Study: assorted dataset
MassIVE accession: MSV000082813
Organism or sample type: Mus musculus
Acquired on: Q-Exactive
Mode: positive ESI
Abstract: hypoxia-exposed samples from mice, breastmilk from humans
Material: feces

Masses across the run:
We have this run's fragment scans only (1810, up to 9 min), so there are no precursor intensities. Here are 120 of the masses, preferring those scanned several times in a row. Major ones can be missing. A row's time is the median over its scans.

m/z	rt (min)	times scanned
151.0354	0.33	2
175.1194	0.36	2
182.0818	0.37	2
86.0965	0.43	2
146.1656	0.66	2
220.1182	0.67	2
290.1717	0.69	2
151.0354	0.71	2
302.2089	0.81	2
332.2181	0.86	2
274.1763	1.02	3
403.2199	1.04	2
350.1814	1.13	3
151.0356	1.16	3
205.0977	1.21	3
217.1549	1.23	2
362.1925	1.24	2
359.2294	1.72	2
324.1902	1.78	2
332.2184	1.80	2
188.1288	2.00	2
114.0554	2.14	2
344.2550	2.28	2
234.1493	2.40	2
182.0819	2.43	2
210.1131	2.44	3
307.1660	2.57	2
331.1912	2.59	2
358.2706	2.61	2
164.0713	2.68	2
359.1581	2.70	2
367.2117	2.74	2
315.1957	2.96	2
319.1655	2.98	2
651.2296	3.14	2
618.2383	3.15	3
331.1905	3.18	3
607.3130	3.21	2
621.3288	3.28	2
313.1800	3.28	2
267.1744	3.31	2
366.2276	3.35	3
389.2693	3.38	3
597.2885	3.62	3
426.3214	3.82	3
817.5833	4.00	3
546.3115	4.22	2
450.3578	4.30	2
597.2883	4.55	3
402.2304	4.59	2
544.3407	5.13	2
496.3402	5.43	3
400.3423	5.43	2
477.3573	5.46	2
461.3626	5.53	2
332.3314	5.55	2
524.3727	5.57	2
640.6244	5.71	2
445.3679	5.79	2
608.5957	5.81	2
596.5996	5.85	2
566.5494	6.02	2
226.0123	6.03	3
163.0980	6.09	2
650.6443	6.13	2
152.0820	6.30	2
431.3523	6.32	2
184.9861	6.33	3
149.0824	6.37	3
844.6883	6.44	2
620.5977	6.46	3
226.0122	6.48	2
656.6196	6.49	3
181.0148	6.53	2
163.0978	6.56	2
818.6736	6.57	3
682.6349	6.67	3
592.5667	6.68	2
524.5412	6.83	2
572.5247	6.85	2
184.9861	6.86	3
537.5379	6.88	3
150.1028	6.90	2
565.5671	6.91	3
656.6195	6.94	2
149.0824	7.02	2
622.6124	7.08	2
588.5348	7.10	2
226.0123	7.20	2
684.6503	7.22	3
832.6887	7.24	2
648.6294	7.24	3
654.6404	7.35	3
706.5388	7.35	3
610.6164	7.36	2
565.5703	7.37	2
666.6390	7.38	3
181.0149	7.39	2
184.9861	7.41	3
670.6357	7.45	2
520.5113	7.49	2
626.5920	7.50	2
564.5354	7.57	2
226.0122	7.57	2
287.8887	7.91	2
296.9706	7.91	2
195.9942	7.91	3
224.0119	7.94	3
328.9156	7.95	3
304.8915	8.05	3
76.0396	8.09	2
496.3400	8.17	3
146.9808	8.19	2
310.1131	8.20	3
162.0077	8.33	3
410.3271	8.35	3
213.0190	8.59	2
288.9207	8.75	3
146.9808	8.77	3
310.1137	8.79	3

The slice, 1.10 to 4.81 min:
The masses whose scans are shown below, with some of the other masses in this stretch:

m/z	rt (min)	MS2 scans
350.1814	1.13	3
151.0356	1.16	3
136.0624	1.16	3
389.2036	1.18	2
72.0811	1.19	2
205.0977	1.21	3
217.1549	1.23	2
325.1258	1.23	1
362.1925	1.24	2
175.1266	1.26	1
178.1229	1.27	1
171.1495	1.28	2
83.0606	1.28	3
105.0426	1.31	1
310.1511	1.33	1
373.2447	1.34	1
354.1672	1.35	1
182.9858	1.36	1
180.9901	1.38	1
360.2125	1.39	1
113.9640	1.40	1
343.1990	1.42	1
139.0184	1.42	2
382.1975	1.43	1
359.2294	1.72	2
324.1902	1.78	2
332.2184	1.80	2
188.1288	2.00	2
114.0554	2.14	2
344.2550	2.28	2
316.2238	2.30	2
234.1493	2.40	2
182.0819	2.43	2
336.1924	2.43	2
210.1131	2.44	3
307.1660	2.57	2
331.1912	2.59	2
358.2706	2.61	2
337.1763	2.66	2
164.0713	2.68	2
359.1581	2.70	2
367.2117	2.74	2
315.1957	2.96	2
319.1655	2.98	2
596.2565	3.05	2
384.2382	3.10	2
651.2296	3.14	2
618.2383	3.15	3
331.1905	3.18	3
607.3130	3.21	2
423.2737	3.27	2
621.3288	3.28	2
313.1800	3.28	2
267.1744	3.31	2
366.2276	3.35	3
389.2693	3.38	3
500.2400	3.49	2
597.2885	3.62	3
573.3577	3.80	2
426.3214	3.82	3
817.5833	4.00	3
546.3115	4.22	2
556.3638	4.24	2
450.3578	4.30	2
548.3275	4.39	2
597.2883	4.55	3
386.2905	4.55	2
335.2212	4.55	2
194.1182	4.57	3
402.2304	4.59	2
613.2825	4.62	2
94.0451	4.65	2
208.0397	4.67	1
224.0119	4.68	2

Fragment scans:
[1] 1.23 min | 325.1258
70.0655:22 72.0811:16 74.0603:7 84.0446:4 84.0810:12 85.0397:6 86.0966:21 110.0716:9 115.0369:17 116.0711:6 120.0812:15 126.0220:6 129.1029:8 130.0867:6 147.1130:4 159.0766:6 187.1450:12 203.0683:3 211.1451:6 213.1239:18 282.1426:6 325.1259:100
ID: Formula candidates: C12H17N6O5+, score 0.38. By mass alone: 159.0766 C6H11N2O3+, 147.1130 C6H15N2O2+, 130.0867 C6H12NO2+, 129.1029 C6H13N2O+, 120.0812 C8H10N+, 116.0711 C5H10NO2+, 110.0716 C5H8N3+, 86.0966 C5H12N+, 85.0397 C3H5N2O+, 84.0810 C5H10N+, 84.0446 C4H6NO+, 74.0603 C3H8NO+, 72.0811 C4H10N+, 70.0655 C4H8N+.

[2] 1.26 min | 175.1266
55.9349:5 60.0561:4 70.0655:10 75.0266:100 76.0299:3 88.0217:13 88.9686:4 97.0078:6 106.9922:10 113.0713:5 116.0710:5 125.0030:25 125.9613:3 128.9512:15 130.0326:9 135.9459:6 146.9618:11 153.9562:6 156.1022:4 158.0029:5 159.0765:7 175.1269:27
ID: Tentative composition C8H19N2S+. (p = 0.72).
Peaks: 70.0655: C4H8N+; 75.0266: C3H7S+; 88.0217: C3H6NS+ (loss of C5H13N); 175.1269: C8H19N2S+ precursor

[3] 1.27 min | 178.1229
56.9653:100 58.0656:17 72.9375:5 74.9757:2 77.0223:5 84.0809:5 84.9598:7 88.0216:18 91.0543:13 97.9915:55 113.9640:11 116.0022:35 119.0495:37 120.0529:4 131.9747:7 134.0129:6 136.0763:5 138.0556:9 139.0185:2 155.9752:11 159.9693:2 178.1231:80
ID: Tentative composition C11H16NO+. The call may need more than this one scan. Some main peaks are unassigned, so the spectrum may be mixed.

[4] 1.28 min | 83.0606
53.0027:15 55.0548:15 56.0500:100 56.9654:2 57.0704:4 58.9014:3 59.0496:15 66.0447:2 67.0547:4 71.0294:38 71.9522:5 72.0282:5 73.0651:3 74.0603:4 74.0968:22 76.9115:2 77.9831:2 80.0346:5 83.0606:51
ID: Likely formula C4H6N2 ([M+H]+, ion C4H7N2+).

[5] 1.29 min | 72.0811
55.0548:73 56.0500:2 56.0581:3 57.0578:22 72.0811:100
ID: The ion is C4H10N+. (p = 1.00).
Peaks: 55.0548: C4H7+ (loss of NH3); 72.0811: C4H10N+ precursor

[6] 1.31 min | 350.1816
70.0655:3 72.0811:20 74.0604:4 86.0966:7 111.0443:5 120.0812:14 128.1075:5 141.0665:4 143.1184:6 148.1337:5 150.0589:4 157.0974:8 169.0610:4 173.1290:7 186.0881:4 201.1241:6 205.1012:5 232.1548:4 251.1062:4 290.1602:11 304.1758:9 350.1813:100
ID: Tentative composition C15H28NO8+. A better scan would help confirm this. (p = 0.80).
Peaks: 70.0655: C4H8N+; 72.0811: C4H10N+; 74.0604: C3H8NO+; 86.0966: C5H12N+; 111.0443: C6H7O2+; 120.0812: C8H10N+; 128.1075: C7H14NO+; 148.1337: C7H18NO2+; 232.1548: C11H22NO4+; 290.1602: C13H24NO6+ (loss of C2H4O2); 304.1758: C14H26NO6+ (loss of CH2O2); 350.1813: C15H28NO8+ precursor

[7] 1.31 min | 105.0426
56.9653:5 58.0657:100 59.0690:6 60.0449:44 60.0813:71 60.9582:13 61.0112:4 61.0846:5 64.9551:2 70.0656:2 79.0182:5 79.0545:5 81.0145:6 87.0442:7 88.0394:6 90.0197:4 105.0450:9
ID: Tentative composition C4H6N2Na+. Another ion of the same compound would help confirm this.

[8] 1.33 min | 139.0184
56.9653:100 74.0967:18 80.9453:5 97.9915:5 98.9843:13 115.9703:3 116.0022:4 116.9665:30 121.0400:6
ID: Reads as calcium adduct ion (CaC4H7N2O+). (p = 0.55)

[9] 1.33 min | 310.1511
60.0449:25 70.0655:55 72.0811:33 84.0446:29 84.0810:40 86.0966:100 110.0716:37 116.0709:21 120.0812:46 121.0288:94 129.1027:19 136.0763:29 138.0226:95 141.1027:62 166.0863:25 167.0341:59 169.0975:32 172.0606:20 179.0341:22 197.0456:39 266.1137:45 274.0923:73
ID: By mass alone: 169.0975 C8H13N2O2+, 141.1027 C7H13N2O+, 129.1027 C6H13N2O+, 120.0812 C8H10N+, 116.0709 C5H10NO2+, 110.0716 C5H8N3+, 86.0966 C5H12N+, 84.0810 C5H10N+, 84.0446 C4H6NO+, 72.0811 C4H10N+, 70.0655 C4H8N+, 60.0449 C2H6NO+.

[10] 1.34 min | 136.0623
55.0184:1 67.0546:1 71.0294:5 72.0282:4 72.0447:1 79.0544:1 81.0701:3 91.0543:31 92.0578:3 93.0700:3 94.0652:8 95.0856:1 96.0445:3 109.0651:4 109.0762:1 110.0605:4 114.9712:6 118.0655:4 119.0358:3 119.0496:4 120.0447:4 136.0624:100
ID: Tentative composition C5H6N5+.

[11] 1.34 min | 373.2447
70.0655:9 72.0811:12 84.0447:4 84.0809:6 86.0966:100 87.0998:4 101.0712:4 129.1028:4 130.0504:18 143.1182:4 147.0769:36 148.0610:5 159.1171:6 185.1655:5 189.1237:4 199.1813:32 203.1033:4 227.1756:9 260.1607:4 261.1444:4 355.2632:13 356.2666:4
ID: Tentatively Ile-Ile-Gln, CCC(C)C(N)C(=O)NC(C(=O)NC(CCC(N)=O)C(=O)O)C(C)CC or a related isomer (C17H32N4O5, [M+H]+). (p = 0.52).
Peaks: 70.0655: C4H8N+; 72.0811: C4H10N+; 84.0447: C4H6NO+; 84.0809: C5H10N+; 86.0966: C5H12N+; 101.0712: C4H9N2O+; 129.1028: C6H13N2O+; 130.0504: C5H8NO3+; 143.1182: C7H15N2O+; 147.0769: C5H11N2O3+; 148.0610: C5H10NO4+; 159.1171: C12H15+; 185.1655: C10H21N2O+; 189.1237: C8H17N2O3+; 199.1813: C11H23N2O+; 203.1033: C8H15N2O4+; 227.1756: C12H23N2O2+; 261.1444: C11H21N2O5+
Possible structures for C17H32N4O5 [M+H]+ (probability): Ile-Ile-Gln, CCC(C)C(N)C(=O)NC(C(=O)NC(CCC(N)=O)C(=O)O)C(C)CC (0.12); Ile-Leu-Gln, CCC(C)C(N)C(=O)NC(CC(C)C)C(=O)NC(CCC(N)=O)C(=O)O (0.04); Leu-Leu-Gln, CC(C)CC(N)C(=O)NC(CC(C)C)C(=O)NC(CCC(N)=O)C(=O)O (0.03); none of these (0.81)

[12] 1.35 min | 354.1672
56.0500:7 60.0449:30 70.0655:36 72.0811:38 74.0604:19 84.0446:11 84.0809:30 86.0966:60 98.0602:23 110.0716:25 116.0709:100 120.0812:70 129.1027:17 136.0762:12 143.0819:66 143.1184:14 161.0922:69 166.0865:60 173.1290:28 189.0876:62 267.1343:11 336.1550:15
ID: [M+H]+ of C16H23N3O6; probably Ser-Thr-Phe, CC(O)C(NC(=O)C(N)CO)C(=O)NC(Cc1ccccc1)C(=O)O or a near isomer. (p = 0.73).
Peaks: 56.0500: C3H6N+; 60.0449: C2H6NO+; 70.0655: C4H8N+; 72.0811: C4H10N+; 74.0604: C3H8NO+; 84.0446: C4H6NO+; 84.0809: C5H10N+; 86.0966: C5H12N+; 98.0602: C5H8NO+; 110.0716: C5H8N3+; 116.0709: C5H10NO2+; 120.0812: C8H10N+; 129.1027: C6H13N2O+; 136.0762: C8H10NO+; 143.0819: C6H11N2O2+; 143.1184: C7H15N2O+; 161.0922: C6H13N2O3+; 166.0865: C9H12NO2+; 173.1290: C8H17N2O2+; 189.0876: C7H13N2O4+; 267.1343: C13H19N2O4+ (loss of C3H5NO2); 336.1550: C16H22N3O5+ (loss of H2O)

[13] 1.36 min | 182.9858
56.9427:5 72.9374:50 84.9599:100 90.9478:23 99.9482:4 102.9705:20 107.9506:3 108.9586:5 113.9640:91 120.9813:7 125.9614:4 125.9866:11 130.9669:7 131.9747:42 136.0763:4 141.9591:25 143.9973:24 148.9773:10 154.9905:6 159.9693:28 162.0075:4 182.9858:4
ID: Likely inorganic or metal-containing ion. (p = 0.80)

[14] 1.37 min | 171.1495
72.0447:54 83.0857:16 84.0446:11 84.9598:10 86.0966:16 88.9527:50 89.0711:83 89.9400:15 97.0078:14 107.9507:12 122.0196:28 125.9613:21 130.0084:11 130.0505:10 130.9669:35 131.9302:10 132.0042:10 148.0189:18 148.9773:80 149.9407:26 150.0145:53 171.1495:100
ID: Tentatively 3-Cyclohexyl-1,1-dimethylurea, CN(C)C(=O)NC1CCCCC1 (C9H18N2O, [M+H]+). Some main peaks are unassigned, so the spectrum may be mixed.

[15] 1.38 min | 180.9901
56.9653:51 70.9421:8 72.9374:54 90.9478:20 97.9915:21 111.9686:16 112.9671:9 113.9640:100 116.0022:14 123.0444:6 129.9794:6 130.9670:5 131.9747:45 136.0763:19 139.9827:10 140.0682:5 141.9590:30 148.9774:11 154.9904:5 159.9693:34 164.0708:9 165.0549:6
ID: Likely inorganic or metal-containing ion. (p = 0.80)

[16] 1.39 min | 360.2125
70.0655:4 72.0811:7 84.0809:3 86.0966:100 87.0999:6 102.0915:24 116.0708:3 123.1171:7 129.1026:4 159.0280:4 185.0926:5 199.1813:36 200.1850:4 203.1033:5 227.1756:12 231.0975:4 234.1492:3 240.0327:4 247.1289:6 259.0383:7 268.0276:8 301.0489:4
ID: Tentatively Leu-Ile-Asp, CCC(C)C(NC(=O)C(N)CC(C)C)C(=O)NC(CC(=O)O)C(=O)O or a related isomer (C16H29N3O6, [M+H]+). (p = 0.50).
Peaks: 72.0811: C4H10N+; 86.0966: C5H12N+; 102.0915: C5H12NO+; 123.1171: C9H15+; 185.0926: C8H13N2O3+; 199.1813: C11H23N2O+; 203.1033: C8H15N2O4+; 227.1756: C12H23N2O2+; 247.1289: C10H19N2O5+

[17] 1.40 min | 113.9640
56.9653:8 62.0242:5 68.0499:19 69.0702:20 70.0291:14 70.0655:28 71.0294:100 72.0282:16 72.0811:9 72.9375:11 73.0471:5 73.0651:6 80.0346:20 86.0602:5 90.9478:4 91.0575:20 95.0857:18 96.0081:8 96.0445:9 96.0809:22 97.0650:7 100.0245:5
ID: Not annotated.

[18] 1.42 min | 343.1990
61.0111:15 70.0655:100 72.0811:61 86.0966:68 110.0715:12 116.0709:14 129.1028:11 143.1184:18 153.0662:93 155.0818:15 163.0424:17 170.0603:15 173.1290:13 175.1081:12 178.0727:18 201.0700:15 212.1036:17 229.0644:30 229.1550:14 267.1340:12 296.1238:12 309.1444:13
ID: Likely formula C15H26N4O5 ([M+H]+, ion C15H27N4O5+). A better scan would help confirm this. (p = 0.71).
Peaks: 70.0655: C4H8N+; 72.0811: C4H10N+; 86.0966: C5H12N+; 110.0715: C5H8N3+; 116.0709: C5H10NO2+; 129.1028: C6H13N2O+; 143.1184: C7H15N2O+; 153.0662: C7H9N2O2+; 155.0818: C7H11N2O2+; 170.0603: C11H8NO+; 173.1290: C8H17N2O2+; 175.1081: C7H15N2O3+; 212.1036: C9H14N3O3+; 229.1550: C11H21N2O3+; 267.1340: C13H19N2O4+ (loss of C2H8N2O)
Possible structures for C15H26N4O5 [M+H]+ (probability): Asn-Ile-Pro, CCC(C)C(NC(=O)C(N)CC(N)=O)C(=O)N1CCCC1C(=O)O (0.08); Asn-Leu-Pro, CC(C)CC(NC(=O)C(N)CC(N)=O)C(=O)N1CCCC1C(=O)O (0.04); none of these (0.88)

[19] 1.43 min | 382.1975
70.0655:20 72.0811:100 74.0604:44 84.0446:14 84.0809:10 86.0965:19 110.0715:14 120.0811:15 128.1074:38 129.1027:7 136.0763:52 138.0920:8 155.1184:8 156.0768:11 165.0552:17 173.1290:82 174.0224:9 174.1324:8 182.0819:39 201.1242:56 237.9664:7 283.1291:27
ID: Tentatively Val-Thr-Tyr, CC(C)C(N)C(=O)NC(C(=O)NC(Cc1ccc(O)cc1)C(=O)O)C(C)O or a related isomer (C18H27N3O6, [M+H]+). (p = 0.52).
Peaks: 70.0655: C4H8N+; 72.0811: C4H10N+; 74.0604: C3H8NO+; 84.0446: C4H6NO+; 84.0809: C5H10N+; 86.0965: C5H12N+; 110.0715: C5H8N3+; 120.0811: C8H10N+; 128.1074: C7H14NO+; 129.1027: C6H13N2O+; 136.0763: C8H10NO+; 138.0920: C8H12NO+; 155.1184: C8H15N2O+; 156.0768: C6H10N3O2+; 165.0552: C9H9O3+; 173.1290: C8H17N2O2+; 182.0819: C9H12NO3+; 201.1242: C9H17N2O3+; 283.1291: C13H19N2O5+ (loss of C5H9NO)

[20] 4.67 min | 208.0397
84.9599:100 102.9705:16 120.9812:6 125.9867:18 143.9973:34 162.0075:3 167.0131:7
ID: Reads as calcium adduct ion (CaC7H10N3O2+). (p = 0.80)

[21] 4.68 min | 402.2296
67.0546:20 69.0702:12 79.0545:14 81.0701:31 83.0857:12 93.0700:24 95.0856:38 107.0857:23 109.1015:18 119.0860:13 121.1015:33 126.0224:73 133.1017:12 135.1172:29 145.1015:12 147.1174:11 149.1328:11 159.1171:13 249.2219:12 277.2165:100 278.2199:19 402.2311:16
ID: A weak lead: FA 18:3;O amide of taurine, C20H35NO5S, [M+H]+. (p = 0.62).
Peaks: 67.0546: C5H7+; 69.0702: C5H9+; 79.0545: C6H7+; 81.0701: C6H9+; 83.0857: C6H11+; 93.0700: C7H9+; 95.0856: C7H11+; 107.0857: C8H11+; 109.1015: C8H13+; 119.0860: C9H11+; 121.1015: C9H13+; 126.0224: C2H8NO3S+; 133.1017: C10H13+; 135.1172: C10H15+; 145.1015: C11H13+; 147.1174: C11H15+; 149.1328: C11H17+; 159.1171: C12H15+; 249.2219: C17H29O+; 277.2165: C18H29O2+; 402.2311: C20H36NO5S+ precursor

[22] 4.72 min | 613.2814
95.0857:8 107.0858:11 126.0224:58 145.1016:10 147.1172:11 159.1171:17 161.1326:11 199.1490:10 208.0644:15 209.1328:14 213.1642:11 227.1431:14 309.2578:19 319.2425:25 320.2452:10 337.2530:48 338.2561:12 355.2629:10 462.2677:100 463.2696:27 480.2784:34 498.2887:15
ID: Tentative composition C26H49N2O10S2+. (p = 0.81). Likely class: Steroids and steroid derivatives.
Peaks: 95.0857: C7H11+; 107.0858: C8H11+; 126.0224: C2H8NO3S+; 145.1016: C11H13+; 147.1172: C11H15+; 159.1171: C12H15+; 161.1326: C12H17+; 199.1490: C15H19+; 208.0644: C7H14NO4S+; 213.1642: C16H21+; 227.1431: C16H19O+; 309.2578: C23H33+; 355.2629: C24H35O2+

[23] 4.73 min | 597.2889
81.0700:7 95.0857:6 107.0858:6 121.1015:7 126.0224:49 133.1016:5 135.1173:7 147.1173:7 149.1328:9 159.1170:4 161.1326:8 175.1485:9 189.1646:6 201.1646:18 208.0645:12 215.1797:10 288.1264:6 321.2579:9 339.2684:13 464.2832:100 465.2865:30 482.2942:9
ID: The ion is C26H49N2O9S2+.

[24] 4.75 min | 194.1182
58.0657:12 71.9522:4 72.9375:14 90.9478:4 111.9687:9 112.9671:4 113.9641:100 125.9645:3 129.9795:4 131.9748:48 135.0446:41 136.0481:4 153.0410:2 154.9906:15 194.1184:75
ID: Tentative composition C11H16NO2+. A better scan would help confirm this. Some main peaks are unassigned, so the spectrum may be mixed.

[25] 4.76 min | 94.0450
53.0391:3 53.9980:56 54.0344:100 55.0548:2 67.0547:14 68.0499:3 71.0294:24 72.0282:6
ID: Unknown.

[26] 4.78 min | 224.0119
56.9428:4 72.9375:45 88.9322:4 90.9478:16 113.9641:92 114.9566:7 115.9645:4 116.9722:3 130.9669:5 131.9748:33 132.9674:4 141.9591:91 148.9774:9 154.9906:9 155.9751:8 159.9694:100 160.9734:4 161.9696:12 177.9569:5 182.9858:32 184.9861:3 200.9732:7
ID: Likely inorganic or metal-containing ion. (p = 0.80)

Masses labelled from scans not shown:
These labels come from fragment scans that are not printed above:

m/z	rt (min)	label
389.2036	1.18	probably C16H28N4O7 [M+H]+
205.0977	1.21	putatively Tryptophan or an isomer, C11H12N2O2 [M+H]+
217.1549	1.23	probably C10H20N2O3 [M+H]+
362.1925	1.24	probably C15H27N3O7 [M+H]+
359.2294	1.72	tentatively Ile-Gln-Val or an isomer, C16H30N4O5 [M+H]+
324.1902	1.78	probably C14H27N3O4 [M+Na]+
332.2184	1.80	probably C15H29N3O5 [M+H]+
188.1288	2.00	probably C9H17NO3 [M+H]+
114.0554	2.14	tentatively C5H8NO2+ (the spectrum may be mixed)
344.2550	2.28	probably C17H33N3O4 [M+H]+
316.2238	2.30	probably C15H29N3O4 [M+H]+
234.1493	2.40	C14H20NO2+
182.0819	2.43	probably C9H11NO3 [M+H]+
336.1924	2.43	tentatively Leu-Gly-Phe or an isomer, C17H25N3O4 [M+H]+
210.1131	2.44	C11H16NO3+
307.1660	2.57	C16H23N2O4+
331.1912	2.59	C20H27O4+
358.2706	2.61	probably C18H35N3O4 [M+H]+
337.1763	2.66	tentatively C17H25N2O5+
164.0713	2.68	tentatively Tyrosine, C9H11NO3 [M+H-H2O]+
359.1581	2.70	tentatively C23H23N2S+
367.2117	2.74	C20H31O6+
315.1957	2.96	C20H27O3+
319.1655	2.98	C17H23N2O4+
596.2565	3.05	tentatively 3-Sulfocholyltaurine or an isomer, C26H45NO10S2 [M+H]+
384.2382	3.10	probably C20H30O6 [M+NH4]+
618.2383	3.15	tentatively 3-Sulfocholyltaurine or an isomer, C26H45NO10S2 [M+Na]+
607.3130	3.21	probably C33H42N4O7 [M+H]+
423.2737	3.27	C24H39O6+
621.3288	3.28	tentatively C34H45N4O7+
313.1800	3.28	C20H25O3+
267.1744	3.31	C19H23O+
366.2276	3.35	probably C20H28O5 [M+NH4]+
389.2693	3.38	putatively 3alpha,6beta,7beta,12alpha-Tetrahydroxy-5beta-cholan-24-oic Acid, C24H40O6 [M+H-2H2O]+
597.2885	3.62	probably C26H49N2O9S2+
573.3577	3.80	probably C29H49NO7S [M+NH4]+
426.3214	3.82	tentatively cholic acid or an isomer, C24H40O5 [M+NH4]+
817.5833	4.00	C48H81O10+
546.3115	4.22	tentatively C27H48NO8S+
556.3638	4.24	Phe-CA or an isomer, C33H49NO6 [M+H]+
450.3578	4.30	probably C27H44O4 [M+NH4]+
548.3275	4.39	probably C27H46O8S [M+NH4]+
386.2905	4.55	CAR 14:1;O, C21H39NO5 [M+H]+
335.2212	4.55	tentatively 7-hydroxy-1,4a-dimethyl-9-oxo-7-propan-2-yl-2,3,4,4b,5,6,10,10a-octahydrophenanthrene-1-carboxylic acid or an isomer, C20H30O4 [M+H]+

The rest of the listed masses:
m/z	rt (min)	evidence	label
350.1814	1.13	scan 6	tentatively C15H28NO8+
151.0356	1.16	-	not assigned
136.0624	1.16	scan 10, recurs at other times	tentatively C5H6N5+ (perhaps background, or a peak's tail)
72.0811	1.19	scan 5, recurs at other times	C4H10N+ (perhaps background, or a peak's tail)
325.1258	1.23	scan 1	not assigned
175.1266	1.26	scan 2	tentatively C8H19N2S+
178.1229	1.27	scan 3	tentatively C11H16NO+ (the spectrum may be mixed)
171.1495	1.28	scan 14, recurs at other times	tentatively 3-Cyclohexyl-1,1-dimethylurea, C9H18N2O [M+H]+ (the spectrum may be mixed) (perhaps background, or a peak's tail)
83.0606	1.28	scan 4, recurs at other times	probably C4H6N2 [M+H]+ (perhaps background, or a peak's tail)
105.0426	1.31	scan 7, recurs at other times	tentatively C4H6N2Na+ (perhaps background, or a peak's tail)
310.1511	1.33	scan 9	not assigned
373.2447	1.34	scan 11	tentatively Ile-Ile-Gln or an isomer, C17H32N4O5 [M+H]+
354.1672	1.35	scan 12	likely Ser-Thr-Phe or an isomer, C16H23N3O6 [M+H]+
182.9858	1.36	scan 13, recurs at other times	probably an inorganic or metal-containing ion (perhaps background, or a peak's tail)
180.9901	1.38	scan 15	probably an inorganic or metal-containing ion
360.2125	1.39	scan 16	tentatively Leu-Ile-Asp or an isomer, C16H29N3O6 [M+H]+
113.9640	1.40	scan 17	not assigned
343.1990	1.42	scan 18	probably C15H26N4O5 [M+H]+
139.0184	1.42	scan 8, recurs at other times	probably a calcium adduct ion (perhaps background, or a peak's tail)
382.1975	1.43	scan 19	tentatively Val-Thr-Tyr or an isomer, C18H27N3O6 [M+H]+
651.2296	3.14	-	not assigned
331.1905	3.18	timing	probably [M+H-2H2O]+ of the molecule that gives 384.2382 (C20H30O6)
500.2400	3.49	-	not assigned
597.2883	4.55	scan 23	probably C26H49N2O9S2+
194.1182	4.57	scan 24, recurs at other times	tentatively C11H16NO2+ (the spectrum may be mixed) (perhaps background, or a peak's tail)
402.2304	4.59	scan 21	tentatively FA 18:3;O amide of taurine, C20H35NO5S [M+H]+
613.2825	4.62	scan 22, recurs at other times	tentatively C26H49N2O10S2+ (perhaps background, or a peak's tail)
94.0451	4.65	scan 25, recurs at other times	not assigned (perhaps background, or a peak's tail)
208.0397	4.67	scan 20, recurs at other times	probably a calcium adduct ion (perhaps background, or a peak's tail)
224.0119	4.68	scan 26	probably an inorganic or metal-containing ion

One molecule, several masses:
- At 3.10 min, 2 masses probably come from one molecule, C20H30O6: 384.2382 [M+NH4]+ and 331.1905 [M+H-2H2O]+.